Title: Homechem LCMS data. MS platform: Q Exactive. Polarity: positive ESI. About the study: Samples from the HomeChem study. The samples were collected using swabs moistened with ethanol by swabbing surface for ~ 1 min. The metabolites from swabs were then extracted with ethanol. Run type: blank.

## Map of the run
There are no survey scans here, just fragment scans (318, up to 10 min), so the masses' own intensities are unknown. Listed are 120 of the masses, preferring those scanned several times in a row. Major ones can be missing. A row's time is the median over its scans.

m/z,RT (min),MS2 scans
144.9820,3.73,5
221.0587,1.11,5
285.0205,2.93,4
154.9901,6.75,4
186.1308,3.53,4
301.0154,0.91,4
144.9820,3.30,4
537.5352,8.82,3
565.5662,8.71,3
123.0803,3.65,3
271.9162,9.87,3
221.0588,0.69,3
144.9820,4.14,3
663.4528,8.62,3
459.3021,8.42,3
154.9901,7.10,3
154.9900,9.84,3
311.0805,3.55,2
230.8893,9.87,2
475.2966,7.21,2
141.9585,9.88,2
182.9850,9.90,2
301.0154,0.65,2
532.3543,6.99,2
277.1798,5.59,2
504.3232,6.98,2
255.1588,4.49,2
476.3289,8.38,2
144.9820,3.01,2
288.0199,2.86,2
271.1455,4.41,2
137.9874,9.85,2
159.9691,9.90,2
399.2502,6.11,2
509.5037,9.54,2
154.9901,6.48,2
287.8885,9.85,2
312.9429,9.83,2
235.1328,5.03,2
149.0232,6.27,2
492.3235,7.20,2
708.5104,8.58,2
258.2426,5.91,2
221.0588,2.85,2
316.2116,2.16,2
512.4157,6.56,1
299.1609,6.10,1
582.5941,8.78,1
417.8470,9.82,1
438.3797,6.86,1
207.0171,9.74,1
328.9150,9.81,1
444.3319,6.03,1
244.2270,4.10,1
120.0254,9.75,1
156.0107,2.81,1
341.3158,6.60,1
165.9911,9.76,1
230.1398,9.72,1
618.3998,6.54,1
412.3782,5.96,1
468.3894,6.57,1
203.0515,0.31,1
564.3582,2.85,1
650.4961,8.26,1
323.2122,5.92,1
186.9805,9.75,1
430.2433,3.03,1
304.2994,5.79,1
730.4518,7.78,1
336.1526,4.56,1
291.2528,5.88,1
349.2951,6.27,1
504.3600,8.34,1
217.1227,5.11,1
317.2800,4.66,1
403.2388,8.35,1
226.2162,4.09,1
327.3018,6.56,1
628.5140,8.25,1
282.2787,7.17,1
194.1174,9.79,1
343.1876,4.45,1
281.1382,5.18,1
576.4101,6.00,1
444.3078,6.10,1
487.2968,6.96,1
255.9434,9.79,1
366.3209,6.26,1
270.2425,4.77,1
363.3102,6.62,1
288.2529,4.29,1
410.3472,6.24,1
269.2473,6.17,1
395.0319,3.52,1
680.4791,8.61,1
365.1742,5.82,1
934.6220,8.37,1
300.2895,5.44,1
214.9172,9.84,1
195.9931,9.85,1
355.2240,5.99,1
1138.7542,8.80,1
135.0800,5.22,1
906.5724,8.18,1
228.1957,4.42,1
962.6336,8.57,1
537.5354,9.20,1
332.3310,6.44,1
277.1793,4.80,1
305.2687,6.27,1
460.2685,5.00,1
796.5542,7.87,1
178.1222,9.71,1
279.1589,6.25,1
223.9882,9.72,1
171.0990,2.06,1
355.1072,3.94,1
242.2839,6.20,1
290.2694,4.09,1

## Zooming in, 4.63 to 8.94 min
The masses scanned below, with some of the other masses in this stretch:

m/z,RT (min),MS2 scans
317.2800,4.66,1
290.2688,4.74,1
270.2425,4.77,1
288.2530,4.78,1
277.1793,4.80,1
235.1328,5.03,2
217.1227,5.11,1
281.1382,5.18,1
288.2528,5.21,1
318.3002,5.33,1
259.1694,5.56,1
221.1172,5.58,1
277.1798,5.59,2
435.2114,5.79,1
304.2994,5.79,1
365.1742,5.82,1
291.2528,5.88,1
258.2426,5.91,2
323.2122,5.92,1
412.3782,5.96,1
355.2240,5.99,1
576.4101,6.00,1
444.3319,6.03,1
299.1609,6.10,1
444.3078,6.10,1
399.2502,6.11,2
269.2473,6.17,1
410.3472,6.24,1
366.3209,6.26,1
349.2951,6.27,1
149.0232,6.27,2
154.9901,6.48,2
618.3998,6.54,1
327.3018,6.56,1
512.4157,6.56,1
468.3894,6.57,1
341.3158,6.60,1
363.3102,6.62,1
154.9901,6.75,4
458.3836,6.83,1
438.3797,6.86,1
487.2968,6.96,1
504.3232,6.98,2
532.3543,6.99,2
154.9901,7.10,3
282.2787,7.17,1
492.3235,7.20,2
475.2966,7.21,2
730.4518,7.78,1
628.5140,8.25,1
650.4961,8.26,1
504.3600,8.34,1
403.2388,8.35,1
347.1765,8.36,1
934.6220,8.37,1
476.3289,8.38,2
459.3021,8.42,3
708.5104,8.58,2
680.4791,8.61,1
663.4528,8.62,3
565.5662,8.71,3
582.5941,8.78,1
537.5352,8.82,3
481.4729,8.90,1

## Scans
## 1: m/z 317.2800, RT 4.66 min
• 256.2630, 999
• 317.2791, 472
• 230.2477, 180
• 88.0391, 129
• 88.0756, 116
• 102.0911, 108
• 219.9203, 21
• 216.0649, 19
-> Composition C17H37N2O3+; not identified further.
Peak formulas, by exact mass:
- 88.0391: C3H6NO2+
- 88.0756: C4H10NO+
- 102.0911: C5H12NO+
- 230.2477: C14H32NO+ loss of C3H5NO2
- 256.2630: C16H34NO+ loss of CH3NO2
- 317.2791: C17H37N2O3+ precursor
Candidates for C17H36N2O3 [M+H]+, with the chance of each:
- CCCCCCCCCCCCN(CCO)CCOC(N)=O (in silico), p=11%
- none of these, p=89%

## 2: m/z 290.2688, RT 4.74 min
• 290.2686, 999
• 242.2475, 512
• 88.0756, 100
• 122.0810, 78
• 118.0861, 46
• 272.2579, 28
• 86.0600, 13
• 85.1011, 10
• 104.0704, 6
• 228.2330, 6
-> Ion C16H36NO3+, likely [M+H]+ of C16H35NO3; structure open. Class: Organonitrogen compounds.
Peak formulas, by exact mass:
- 88.0756: C4H10NO+
- 118.0861: C5H12NO2+
- 122.0810: C4H12NO3+
- 242.2475: C15H32NO+ loss of CH4O2
- 272.2579: C16H34NO2+ loss of H2O
- 290.2686: C16H36NO3+ precursor
Candidates for C16H35NO3 [M+H]+, with the chance of each:
- N,N-bis(2-hydroxyethyl)dodecan-1-amine oxide, CCCCCCCCCCCC[N+]([O-])(CCO)CCO, p=46%
- none of these, p=54%

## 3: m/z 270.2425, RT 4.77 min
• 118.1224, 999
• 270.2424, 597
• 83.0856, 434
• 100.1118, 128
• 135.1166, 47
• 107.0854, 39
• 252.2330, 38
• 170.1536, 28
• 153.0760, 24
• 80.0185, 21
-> Composition C16H32NO2+; not identified further.
Peak formulas, by exact mass:
- 83.0856: C6H11+
- 100.1118: C6H14N+
- 118.1224: C6H16NO+
- 135.1166: C10H15+
- 270.2424: C16H32NO2+ precursor

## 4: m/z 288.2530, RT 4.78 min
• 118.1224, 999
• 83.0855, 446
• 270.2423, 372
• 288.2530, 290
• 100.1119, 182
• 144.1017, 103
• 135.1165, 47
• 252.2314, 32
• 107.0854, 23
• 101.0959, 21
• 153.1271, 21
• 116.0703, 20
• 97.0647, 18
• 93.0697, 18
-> Ion C16H34NO3+, likely [M+H]+ of C16H33NO3; structure open. Class: Fatty Acyls.
Peak formulas, by exact mass:
- 83.0855: C6H11+
- 100.1119: C6H14N+
- 118.1224: C6H16NO+
- 135.1165: C10H15+
- 144.1017: C7H14NO2+
- 270.2423: C16H32NO2+ loss of H2O
- 288.2530: C16H34NO3+ precursor

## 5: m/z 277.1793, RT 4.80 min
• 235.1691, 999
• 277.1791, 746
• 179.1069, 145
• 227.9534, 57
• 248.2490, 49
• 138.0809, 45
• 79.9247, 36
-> Composition C17H25O3+; not identified further.
Peak formulas, by exact mass:
- 179.1069: C11H15O2+ loss of C6H10O
- 235.1691: C15H23O2+ loss of C2H2O
- 277.1791: C17H25O3+ precursor

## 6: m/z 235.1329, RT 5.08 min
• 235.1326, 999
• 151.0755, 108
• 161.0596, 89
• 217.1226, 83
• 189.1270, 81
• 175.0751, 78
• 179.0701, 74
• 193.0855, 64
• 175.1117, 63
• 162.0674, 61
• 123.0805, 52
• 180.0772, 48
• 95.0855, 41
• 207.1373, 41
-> Composition C14H19O3+; not identified further.
Peak formulas, by exact mass:
- 95.0855: C7H11+
- 123.0805: C8H11O+
- 151.0755: C9H11O2+ loss of C5H8O
- 161.0596: C10H9O2+ loss of C4H10O
- 162.0674: C10H10O2+•
- 175.0751: C11H11O2+ loss of C3H8O
- 175.1117: C12H15O+ loss of C2H4O2
- 179.0701: C10H11O3+ loss of C4H8
- 180.0772: C10H12O3+•
- 189.1270: C13H17O+ loss of CH2O2
- 193.0855: C11H13O3+ loss of C3H6
- 207.1373: C13H19O2+ loss of CO
- 217.1226: C14H17O2+ loss of H2O
- 235.1326: C14H19O3+ precursor

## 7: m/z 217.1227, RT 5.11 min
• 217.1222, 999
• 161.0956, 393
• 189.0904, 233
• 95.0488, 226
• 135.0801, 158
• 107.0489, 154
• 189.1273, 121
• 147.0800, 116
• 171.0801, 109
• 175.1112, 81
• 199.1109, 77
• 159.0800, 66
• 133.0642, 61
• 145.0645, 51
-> Composition C14H17O2+; not identified further.
Peak formulas, by exact mass:
- 95.0488: C6H7O+
- 107.0489: C7H7O+
- 133.0642: C9H9O+ loss of C5H8O
- 135.0801: C9H11O+ loss of C5H6O
- 145.0645: C10H9O+ loss of C4H8O
- 147.0800: C10H11O+ loss of C4H6O
- 159.0800: C11H11O+ loss of C3H6O
- 161.0956: C11H13O+ loss of C3H4O
- 171.0801: C12H11O+ loss of C2H6O
- 175.1112: C12H15O+ loss of C2H2O
- 189.0904: C12H13O2+ loss of C2H4
- 189.1273: C13H17O+ loss of CO
- 199.1109: C14H15O+ loss of H2O
- 217.1222: C14H17O2+ precursor

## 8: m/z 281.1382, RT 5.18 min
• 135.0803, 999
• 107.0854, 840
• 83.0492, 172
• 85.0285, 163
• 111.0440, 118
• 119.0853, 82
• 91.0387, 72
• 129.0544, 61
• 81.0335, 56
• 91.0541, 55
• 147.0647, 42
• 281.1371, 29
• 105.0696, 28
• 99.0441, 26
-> Composition C15H21O5+; not identified further.
Peak formulas, by exact mass:
- 81.0335: C5H5O+
- 83.0492: C5H7O+
- 85.0285: C4H5O2+
- 91.0387: C3H7O3+
- 91.0541: C7H7+
- 107.0854: C8H11+
- 111.0440: C6H7O2+
- 119.0853: C9H11+
- 129.0544: C6H9O3+
- 135.0803: C9H11O+
- 147.0647: C6H11O4+
- 281.1371: C15H21O5+ precursor
Candidates for C15H22O6 [M+H-H2O]+, with the chance of each:
- Cc1ccc(C2OC(CO)C(O)C(C(O)CO)O2)cc1C, p=9%
- Cc1ccc(C2OCC(O)C(C(O)C(O)CO)O2)c(C)c1, p=5%
- none of these, p=86%

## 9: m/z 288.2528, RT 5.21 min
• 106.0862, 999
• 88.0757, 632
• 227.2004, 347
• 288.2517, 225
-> [M+H]+ of C16H33NO3: Lauryl diethanolamide, CCCCCCCCCCCC(=O)N(CCO)CCO, or an isomer much like it. Class: Fatty Acyls.
Peak formulas, by exact mass:
- 88.0757: C4H10NO+
- 106.0862: C4H12NO2+
- 227.2004: C14H27O2+ loss of C2H7NO
- 288.2517: C16H34NO3+ precursor
Candidates for C16H33NO3 [M+H]+, with the chance of each:
- Lauryl diethanolamide, CCCCCCCCCCCC(=O)N(CCO)CCO, p=16%
- none of these, p=84%

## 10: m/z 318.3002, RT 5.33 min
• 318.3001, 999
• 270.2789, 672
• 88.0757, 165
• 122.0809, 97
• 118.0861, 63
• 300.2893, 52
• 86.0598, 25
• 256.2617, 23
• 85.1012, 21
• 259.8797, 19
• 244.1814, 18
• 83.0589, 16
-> Composition C18H40NO3+; not identified further.
Peak formulas, by exact mass:
- 88.0757: C4H10NO+
- 118.0861: C5H12NO2+
- 122.0809: C4H12NO3+
- 270.2789: C17H36NO+ loss of CH4O2
- 300.2893: C18H38NO2+ loss of H2O
- 318.3001: C18H40NO3+ precursor
Candidates for C18H39NO3 [M+H]+, with the chance of each:
- N,N-bis(2-hydroxyethyl)tetradecan-1-amine oxide, CCCCCCCCCCCCCC[N+]([O-])(CCO)CCO, p=27%
- none of these, p=73%

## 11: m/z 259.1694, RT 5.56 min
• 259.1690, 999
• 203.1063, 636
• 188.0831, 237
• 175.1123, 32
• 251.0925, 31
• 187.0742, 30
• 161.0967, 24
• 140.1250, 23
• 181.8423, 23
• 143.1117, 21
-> Composition C17H23O2+; not identified further.
Peak formulas, by exact mass:
- 175.1123: C12H15O+ loss of C5H8O
- 187.0742: C12H11O2+ loss of C5H12
- 188.0831: C12H12O2+•
- 203.1063: C13H15O2+ loss of C4H8
- 259.1690: C17H23O2+ precursor

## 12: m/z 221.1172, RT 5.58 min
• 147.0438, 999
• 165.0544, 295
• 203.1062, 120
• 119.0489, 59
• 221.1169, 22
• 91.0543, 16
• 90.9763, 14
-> Composition C13H17O3+; not identified further.
Peak formulas, by exact mass:
- 119.0489: C8H7O+
- 147.0438: C9H7O2+ loss of C4H10O
- 165.0544: C9H9O3+ loss of C4H8
- 203.1062: C13H15O2+ loss of H2O
- 221.1169: C13H17O3+ precursor

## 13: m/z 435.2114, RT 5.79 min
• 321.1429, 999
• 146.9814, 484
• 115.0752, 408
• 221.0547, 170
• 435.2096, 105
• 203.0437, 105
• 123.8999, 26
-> Ion C18H37NaO8P+, likely [M+Na]+ of C18H37O8P; structure open. Class: Organic phosphoric acids and derivatives.
Peak formulas, by exact mass:
- 115.0752: C6H11O2+
- 146.9814: C2H5NaO4P+
- 203.0437: C6H13NaO4P+
- 221.0547: C6H15NaO5P+
- 321.1429: C12H27NaO6P+
- 435.2096: C18H37NaO8P+ precursor
Candidates for C18H37O8P [M+Na]+, with the chance of each:
- bis(2-butoxyethyl) 2-(4-oxobutoxy)ethyl phosphate, CCCCOCCOP(=O)(OCCOCCCC)OCCOCCCC=O, p=11%
- CCCCOCCOP(=O)(OCCOCCCC)OCCOC(=O)CCC (in silico), p=8%
- CCCCOCCOP(=O)(OCCOCCCC)OCCOC(=O)C(C)C (in silico), p=3%
- none of these, p=78%

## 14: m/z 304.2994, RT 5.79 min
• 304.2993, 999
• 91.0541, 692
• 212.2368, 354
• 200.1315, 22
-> Composition C21H38N+; not identified further. Class: Benzene and substituted derivatives.
Peak formulas, by exact mass:
- 91.0541: C7H7+
- 212.2368: C14H30N+ loss of C7H8
- 304.2993: C21H38N+ precursor

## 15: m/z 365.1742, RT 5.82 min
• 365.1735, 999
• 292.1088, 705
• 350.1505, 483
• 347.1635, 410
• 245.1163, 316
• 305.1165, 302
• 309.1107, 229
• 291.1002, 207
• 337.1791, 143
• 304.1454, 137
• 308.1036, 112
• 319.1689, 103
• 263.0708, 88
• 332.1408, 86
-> Composition C23H25O4+; not identified further.
Peak formulas, by exact mass:
- 245.1163: C15H17O3+
- 263.0708: C17H11O3+
- 292.1088: C19H16O3+•
- 304.1454: C21H20O2+•
- 305.1165: C20H17O3+ loss of C3H8O
- 308.1036: C19H16O4+•
- 319.1689: C22H23O2+ loss of CH2O2
- 332.1408: C22H20O3+•
- 337.1791: C22H25O3+ loss of CO
- 347.1635: C23H23O3+ loss of H2O
- 350.1505: C22H22O4+•
- 365.1735: C23H25O4+ precursor

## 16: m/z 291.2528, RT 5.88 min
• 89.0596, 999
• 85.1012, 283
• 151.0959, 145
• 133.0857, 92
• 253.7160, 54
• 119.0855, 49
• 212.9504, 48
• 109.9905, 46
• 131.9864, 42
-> Ion C16H35O4+, likely [M+H]+ of C16H34O4; structure open. Class: Organooxygen compounds.
Peak formulas, by exact mass:
- 85.1012: C6H13+
- 119.0855: C9H11+
- 151.0959: C6H15O4+

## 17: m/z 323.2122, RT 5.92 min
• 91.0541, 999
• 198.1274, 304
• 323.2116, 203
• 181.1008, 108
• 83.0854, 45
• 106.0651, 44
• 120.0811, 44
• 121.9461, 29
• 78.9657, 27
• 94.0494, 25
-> Ion C21H27N2O+, likely [M+H]+ of C21H26N2O; structure open. Class: Benzene and substituted derivatives.
Peak formulas, by exact mass:
- 83.0854: C6H11+
- 91.0541: C7H7+
- 106.0651: C7H8N+
- 120.0811: C8H10N+
- 181.1008: C14H13+
- 198.1274: C14H16N+
- 323.2116: C21H27N2O+ precursor
Candidates for C21H26N2O [M+H]+, with the chance of each:
- 3-Cyclohexyl-1,1-dibenzylurea, O=C(NC1CCCCC1)N(Cc1ccccc1)Cc1ccccc1, p=35%
- none of these, p=65%

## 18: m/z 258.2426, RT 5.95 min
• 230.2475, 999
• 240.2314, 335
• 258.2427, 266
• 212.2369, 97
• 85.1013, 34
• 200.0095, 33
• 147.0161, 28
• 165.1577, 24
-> Ion C15H32NO2+, likely [M+H]+ of C15H31NO2; structure open.
Peak formulas, by exact mass:
- 212.2369: C14H30N+ loss of CH2O2
- 230.2475: C14H32NO+ loss of CO
- 240.2314: C15H30NO+ loss of H2O
- 258.2427: C15H32NO2+ precursor

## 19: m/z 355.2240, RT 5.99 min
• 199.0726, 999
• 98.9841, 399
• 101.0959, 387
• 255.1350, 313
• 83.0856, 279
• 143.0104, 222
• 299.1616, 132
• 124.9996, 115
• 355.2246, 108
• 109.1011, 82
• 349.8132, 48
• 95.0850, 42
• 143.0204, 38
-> Ion C16H36O6P+, likely [M+H]+ of C16H35O6P; structure open. Class: Organic phosphoric acids and derivatives.
Peak formulas, by exact mass:
- 83.0856: C6H11+
- 95.0850: C7H11+
- 98.9841: H4O4P+
- 101.0959: C6H13O+
- 109.1011: C8H13+
- 124.9996: C2H6O4P+
- 143.0104: C2H8O5P+
- 199.0726: C6H16O5P+
- 255.1350: C10H24O5P+
- 299.1616: C12H28O6P+ loss of C4H8
- 355.2246: C16H36O6P+ precursor
Candidates for C16H35O6P [M+H]+, with the chance of each:
- CCCCOCCOP(=O)(OCCCC)OCCOCCCC (in silico), p=22%
- none of these, p=78%

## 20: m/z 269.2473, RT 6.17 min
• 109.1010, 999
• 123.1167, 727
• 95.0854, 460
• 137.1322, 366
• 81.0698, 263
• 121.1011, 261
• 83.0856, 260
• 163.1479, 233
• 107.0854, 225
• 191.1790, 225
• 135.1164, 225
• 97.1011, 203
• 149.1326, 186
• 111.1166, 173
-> Ion C17H33O2+, likely [M+H]+ of C17H32O2; structure open.
Peak formulas, by exact mass:
- 81.0698: C6H9+
- 83.0856: C6H11+
- 95.0854: C7H11+
- 97.1011: C7H13+
- 107.0854: C8H11+
- 109.1010: C8H13+
- 111.1166: C8H15+
- 121.1011: C9H13+
- 123.1167: C9H15+
- 135.1164: C10H15+
- 137.1322: C10H17+
- 191.1790: C14H23+

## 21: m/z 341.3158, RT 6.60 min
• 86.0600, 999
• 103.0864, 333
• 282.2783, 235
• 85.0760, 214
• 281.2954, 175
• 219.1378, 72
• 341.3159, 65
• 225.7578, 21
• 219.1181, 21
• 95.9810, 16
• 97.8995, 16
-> Ion C20H41N2O2+, likely [M+H]+ of C20H40N2O2; structure open.
Peak formulas, by exact mass:
- 85.0760: C4H9N2+
- 86.0600: C4H8NO+
- 103.0864: C4H11N2O+
- 281.2954: C18H37N2+ loss of C2H4O2
- 282.2783: C18H36NO+ loss of C2H5NO
- 341.3159: C20H41N2O2+ precursor
Candidates for C20H40N2O2 [M+H]+, with the chance of each:
- CCCCCCCCCCCCCCCC(=O)NCCNC(C)=O (in silico), p=20%
- none of these, p=80%

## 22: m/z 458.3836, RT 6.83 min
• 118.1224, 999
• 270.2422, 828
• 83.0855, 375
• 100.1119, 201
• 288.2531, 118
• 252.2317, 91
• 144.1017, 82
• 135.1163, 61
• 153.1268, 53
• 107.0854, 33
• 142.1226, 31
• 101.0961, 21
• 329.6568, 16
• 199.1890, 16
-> Composition C26H52NO5+; not identified further. Class: Fatty Acyls.
Peak formulas, by exact mass:
- 83.0855: C6H11+
- 100.1119: C6H14N+
- 118.1224: C6H16NO+
- 135.1163: C10H15+
- 144.1017: C7H14NO2+
- 153.1268: C10H17O+
- 252.2317: C16H30NO+
- 270.2422: C16H32NO2+
- 288.2531: C16H34NO3+

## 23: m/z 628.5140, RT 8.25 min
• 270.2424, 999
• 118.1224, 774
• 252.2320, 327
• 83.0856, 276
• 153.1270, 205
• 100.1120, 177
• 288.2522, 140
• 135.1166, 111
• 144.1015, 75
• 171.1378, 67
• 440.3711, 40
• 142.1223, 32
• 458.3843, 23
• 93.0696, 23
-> Composition C36H70NO7+; not identified further.
Peak formulas, by exact mass:
- 83.0856: C6H11+
- 100.1120: C6H14N+
- 118.1224: C6H16NO+
- 135.1166: C10H15+
- 144.1015: C7H14NO2+
- 153.1270: C10H17O+
- 171.1378: C10H19O2+
- 252.2320: C16H30NO+
- 270.2424: C16H32NO2+
- 288.2522: C16H34NO3+

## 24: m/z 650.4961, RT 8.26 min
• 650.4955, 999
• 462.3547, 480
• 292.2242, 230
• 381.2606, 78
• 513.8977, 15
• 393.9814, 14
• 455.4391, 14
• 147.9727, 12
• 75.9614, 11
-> Ion C36H69NNaO7+, likely [M+Na]+ of C36H69NO7; structure open. Class: Fatty Acyls.
Peak formulas, by exact mass:
- 292.2242: C16H31NNaO2+
- 381.2606: C20H38NaO5+
- 462.3547: C26H49NNaO4+
- 650.4955: C36H69NNaO7+ precursor

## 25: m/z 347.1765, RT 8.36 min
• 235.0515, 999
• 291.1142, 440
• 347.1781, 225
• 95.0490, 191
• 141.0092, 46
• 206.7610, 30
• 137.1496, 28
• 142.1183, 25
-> Ion C20H28O3P+, likely [M+H]+ of C20H27O3P; structure open. Class: Benzene and substituted derivatives.
Peak formulas, by exact mass:
- 235.0515: C12H12O3P+
- 291.1142: C16H20O3P+ loss of C4H8
- 347.1781: C20H28O3P+ precursor
Candidates for C20H27O3P [M+H]+, with the chance of each:
- CC(C)(C)c1ccc(O[PH](=O)Oc2ccc(C(C)(C)C)cc2)cc1 (in silico), p=11%
- bis(4-butan-2-ylphenyl) hydrogen phosphite, CCC(C)c1ccc(OP(O)Oc2ccc(C(C)CC)cc2)cc1, p=6%
- bis(3-tert-butylphenyl) hydrogen phosphite, CC(C)(C)c1cccc(OP(O)Oc2cccc(C(C)(C)C)c2)c1, p=4%
- CC(C)(C)c1ccccc1O[PH](=O)Oc1ccccc1C(C)(C)C (in silico), p=3%
- (4-tert-butylphenoxy)-(4-tert-butylphenyl)phosphinic acid, CC(C)(C)c1ccc(OP(=O)(O)c2ccc(C(C)(C)C)cc2)cc1, p=3%
- none of these, p=73%

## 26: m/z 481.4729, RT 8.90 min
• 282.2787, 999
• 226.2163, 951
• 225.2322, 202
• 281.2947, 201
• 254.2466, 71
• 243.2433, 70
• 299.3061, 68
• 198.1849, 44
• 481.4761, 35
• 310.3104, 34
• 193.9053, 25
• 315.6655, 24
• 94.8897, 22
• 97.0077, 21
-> Ion C30H61N2O2+, likely [M+H]+ of C30H60N2O2; structure open.
Peak formulas, by exact mass:
- 198.1849: C12H24NO+
- 225.2322: C14H29N2+
- 226.2163: C14H28NO+
- 243.2433: C14H31N2O+
- 254.2466: C16H32NO+
- 281.2947: C18H37N2+
- 282.2787: C18H36NO+
- 299.3061: C18H39N2O+
- 481.4761: C30H61N2O2+ precursor
Candidates for C30H60N2O2 [M+H]+, with the chance of each:
- CCCCCCCCCCCCCCCC(=O)NCCNC(=O)CCCCCCCCCCC (in silico), p=18%
- none of these, p=82%

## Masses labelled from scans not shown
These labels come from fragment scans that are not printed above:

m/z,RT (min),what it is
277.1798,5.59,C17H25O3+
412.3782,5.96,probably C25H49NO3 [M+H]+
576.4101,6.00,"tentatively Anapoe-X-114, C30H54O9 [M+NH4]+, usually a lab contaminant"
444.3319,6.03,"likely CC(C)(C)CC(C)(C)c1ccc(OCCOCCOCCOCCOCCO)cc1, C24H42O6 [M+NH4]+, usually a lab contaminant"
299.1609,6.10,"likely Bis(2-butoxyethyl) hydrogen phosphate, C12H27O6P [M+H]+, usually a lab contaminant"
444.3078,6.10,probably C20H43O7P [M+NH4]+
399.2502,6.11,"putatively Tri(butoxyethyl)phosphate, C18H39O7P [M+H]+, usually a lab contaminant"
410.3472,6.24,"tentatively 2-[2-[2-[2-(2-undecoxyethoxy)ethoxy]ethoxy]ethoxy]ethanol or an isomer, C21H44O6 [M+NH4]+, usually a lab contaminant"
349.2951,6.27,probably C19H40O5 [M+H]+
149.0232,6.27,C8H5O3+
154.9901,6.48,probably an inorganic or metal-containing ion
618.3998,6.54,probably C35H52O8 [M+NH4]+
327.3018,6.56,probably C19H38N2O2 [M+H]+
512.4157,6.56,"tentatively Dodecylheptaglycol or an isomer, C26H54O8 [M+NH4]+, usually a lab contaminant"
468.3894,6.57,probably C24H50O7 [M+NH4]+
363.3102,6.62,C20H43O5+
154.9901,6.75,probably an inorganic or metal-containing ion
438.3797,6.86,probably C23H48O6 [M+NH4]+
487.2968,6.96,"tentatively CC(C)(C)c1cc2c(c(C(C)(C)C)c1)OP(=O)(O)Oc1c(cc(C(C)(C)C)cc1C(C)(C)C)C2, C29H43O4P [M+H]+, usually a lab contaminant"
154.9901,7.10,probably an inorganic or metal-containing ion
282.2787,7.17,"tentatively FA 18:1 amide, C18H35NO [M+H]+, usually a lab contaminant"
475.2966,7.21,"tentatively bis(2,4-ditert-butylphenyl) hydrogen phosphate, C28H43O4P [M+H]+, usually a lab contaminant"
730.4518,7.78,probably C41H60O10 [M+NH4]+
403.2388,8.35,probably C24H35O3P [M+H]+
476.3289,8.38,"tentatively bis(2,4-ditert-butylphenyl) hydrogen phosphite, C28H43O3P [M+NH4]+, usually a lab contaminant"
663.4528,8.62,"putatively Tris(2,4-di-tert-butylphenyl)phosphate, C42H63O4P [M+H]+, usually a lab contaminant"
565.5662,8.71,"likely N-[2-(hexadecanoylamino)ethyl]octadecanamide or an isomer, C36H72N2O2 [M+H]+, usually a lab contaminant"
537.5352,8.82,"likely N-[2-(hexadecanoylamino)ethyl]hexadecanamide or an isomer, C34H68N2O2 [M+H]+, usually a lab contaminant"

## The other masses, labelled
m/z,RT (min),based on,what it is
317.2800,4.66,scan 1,C17H37N2O3+
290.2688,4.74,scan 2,probably C16H35NO3 [M+H]+
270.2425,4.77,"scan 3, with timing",probably [M+H-H2O]+ of the molecule that gives 288.2530 (C16H33NO3)
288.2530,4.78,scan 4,probably C16H33NO3 [M+H]+
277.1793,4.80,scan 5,C17H25O3+
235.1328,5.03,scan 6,C14H19O3+
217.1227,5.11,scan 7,C14H17O2+
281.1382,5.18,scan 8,C15H21O5+
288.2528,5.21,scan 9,"Lauryl diethanolamide or an isomer, C16H33NO3 [M+H]+, usually a lab contaminant"
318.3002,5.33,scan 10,C18H40NO3+
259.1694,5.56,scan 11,C17H23O2+
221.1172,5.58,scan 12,C13H17O3+
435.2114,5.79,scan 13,probably C18H37O8P [M+Na]+
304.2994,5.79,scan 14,C21H38N+
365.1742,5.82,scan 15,C23H25O4+
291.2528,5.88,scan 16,probably C16H34O4 [M+H]+
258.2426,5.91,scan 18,probably C15H31NO2 [M+H]+
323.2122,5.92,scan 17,probably C21H26N2O [M+H]+
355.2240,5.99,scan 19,probably C16H35O6P [M+H]+
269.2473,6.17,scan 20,probably C17H32O2 [M+H]+
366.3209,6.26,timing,probably [M+NH4]+ of the molecule that gives 349.2951 (C19H40O5)
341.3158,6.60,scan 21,probably C20H40N2O2 [M+H]+
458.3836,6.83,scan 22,C26H52NO5+
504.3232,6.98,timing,"probably [M+NH4]+ of the molecule that gives 487.2968 (C29H43O4P), usually a lab contaminant"
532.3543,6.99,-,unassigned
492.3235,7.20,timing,"probably [M+NH4]+ of the molecule that gives 475.2966 (C28H43O4P), usually a lab contaminant"
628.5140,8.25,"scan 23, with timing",probably [M+H]+ of the molecule that gives 650.4961 (C36H69NO7)
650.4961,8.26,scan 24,probably C36H69NO7 [M+Na]+
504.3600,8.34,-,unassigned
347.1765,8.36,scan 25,probably C20H27O3P [M+H]+
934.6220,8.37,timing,"probably [2M+NH4]+ of the molecule that gives 476.3289 (C28H43O3P), usually a lab contaminant"
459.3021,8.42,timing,"probably [M+H]+ of the molecule that gives 476.3289 (C28H43O3P), usually a lab contaminant"
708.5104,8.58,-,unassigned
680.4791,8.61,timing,"probably [M+NH4]+ of the molecule that gives 663.4528 (putatively Tris(2,4-di-tert-butylphenyl)phosphate), usually a lab contaminant"
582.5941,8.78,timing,"probably [M+NH4]+ of the molecule that gives 565.5662 (likely N-[2-(hexadecanoylamino)ethyl]octadecanamide or an isomer), usually a lab contaminant"
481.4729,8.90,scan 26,probably C30H60N2O2 [M+H]+

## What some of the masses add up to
- At 4.78 min, 2 masses probably come from one molecule, C16H33NO3: 288.2530 [M+H]+ and 270.2425 [M+H-H2O]+.
- At 6.27 min, 2 masses probably come from one molecule, C19H40O5: 349.2951 [M+H]+ and 366.3209 [M+NH4]+.
- At 6.96 min, 2 masses probably come from one molecule, tentatively CC(C)(C)c1cc2c(c(C(C)(C)C)c1)OP(=O)(O)Oc1c(cc(C(C)(C)C)cc1C(C)(C)C)C2 (C29H43O4P), usually a lab contaminant: 487.2968 [M+H]+ and 504.3232 [M+NH4]+.
- At 7.21 min, 2 masses probably come from one molecule, tentatively bis(2,4-ditert-butylphenyl) hydrogen phosphate (C28H43O4P), usually a lab contaminant: 475.2966 [M+H]+ and 492.3235 [M+NH4]+.
- At 8.26 min, 2 masses probably come from one molecule, C36H69NO7: 650.4961 [M+Na]+ and 628.5140 [M+H]+.
- At 8.38 min, 3 masses probably come from one molecule, tentatively bis(2,4-ditert-butylphenyl) hydrogen phosphite (C28H43O3P), usually a lab contaminant: 476.3289 [M+NH4]+, 459.3021 [M+H]+ and 934.6220 [2M+NH4]+.
- At 8.62 min, 2 masses probably come from one molecule, putatively Tris(2,4-di-tert-butylphenyl)phosphate (C42H63O4P), usually a lab contaminant: 663.4528 [M+H]+ and 680.4791 [M+NH4]+.
- At 8.71 min, 2 masses probably come from one molecule, likely N-[2-(hexadecanoylamino)ethyl]octadecanamide or an isomer (C36H72N2O2), usually a lab contaminant: 565.5662 [M+H]+ and 582.5941 [M+NH4]+.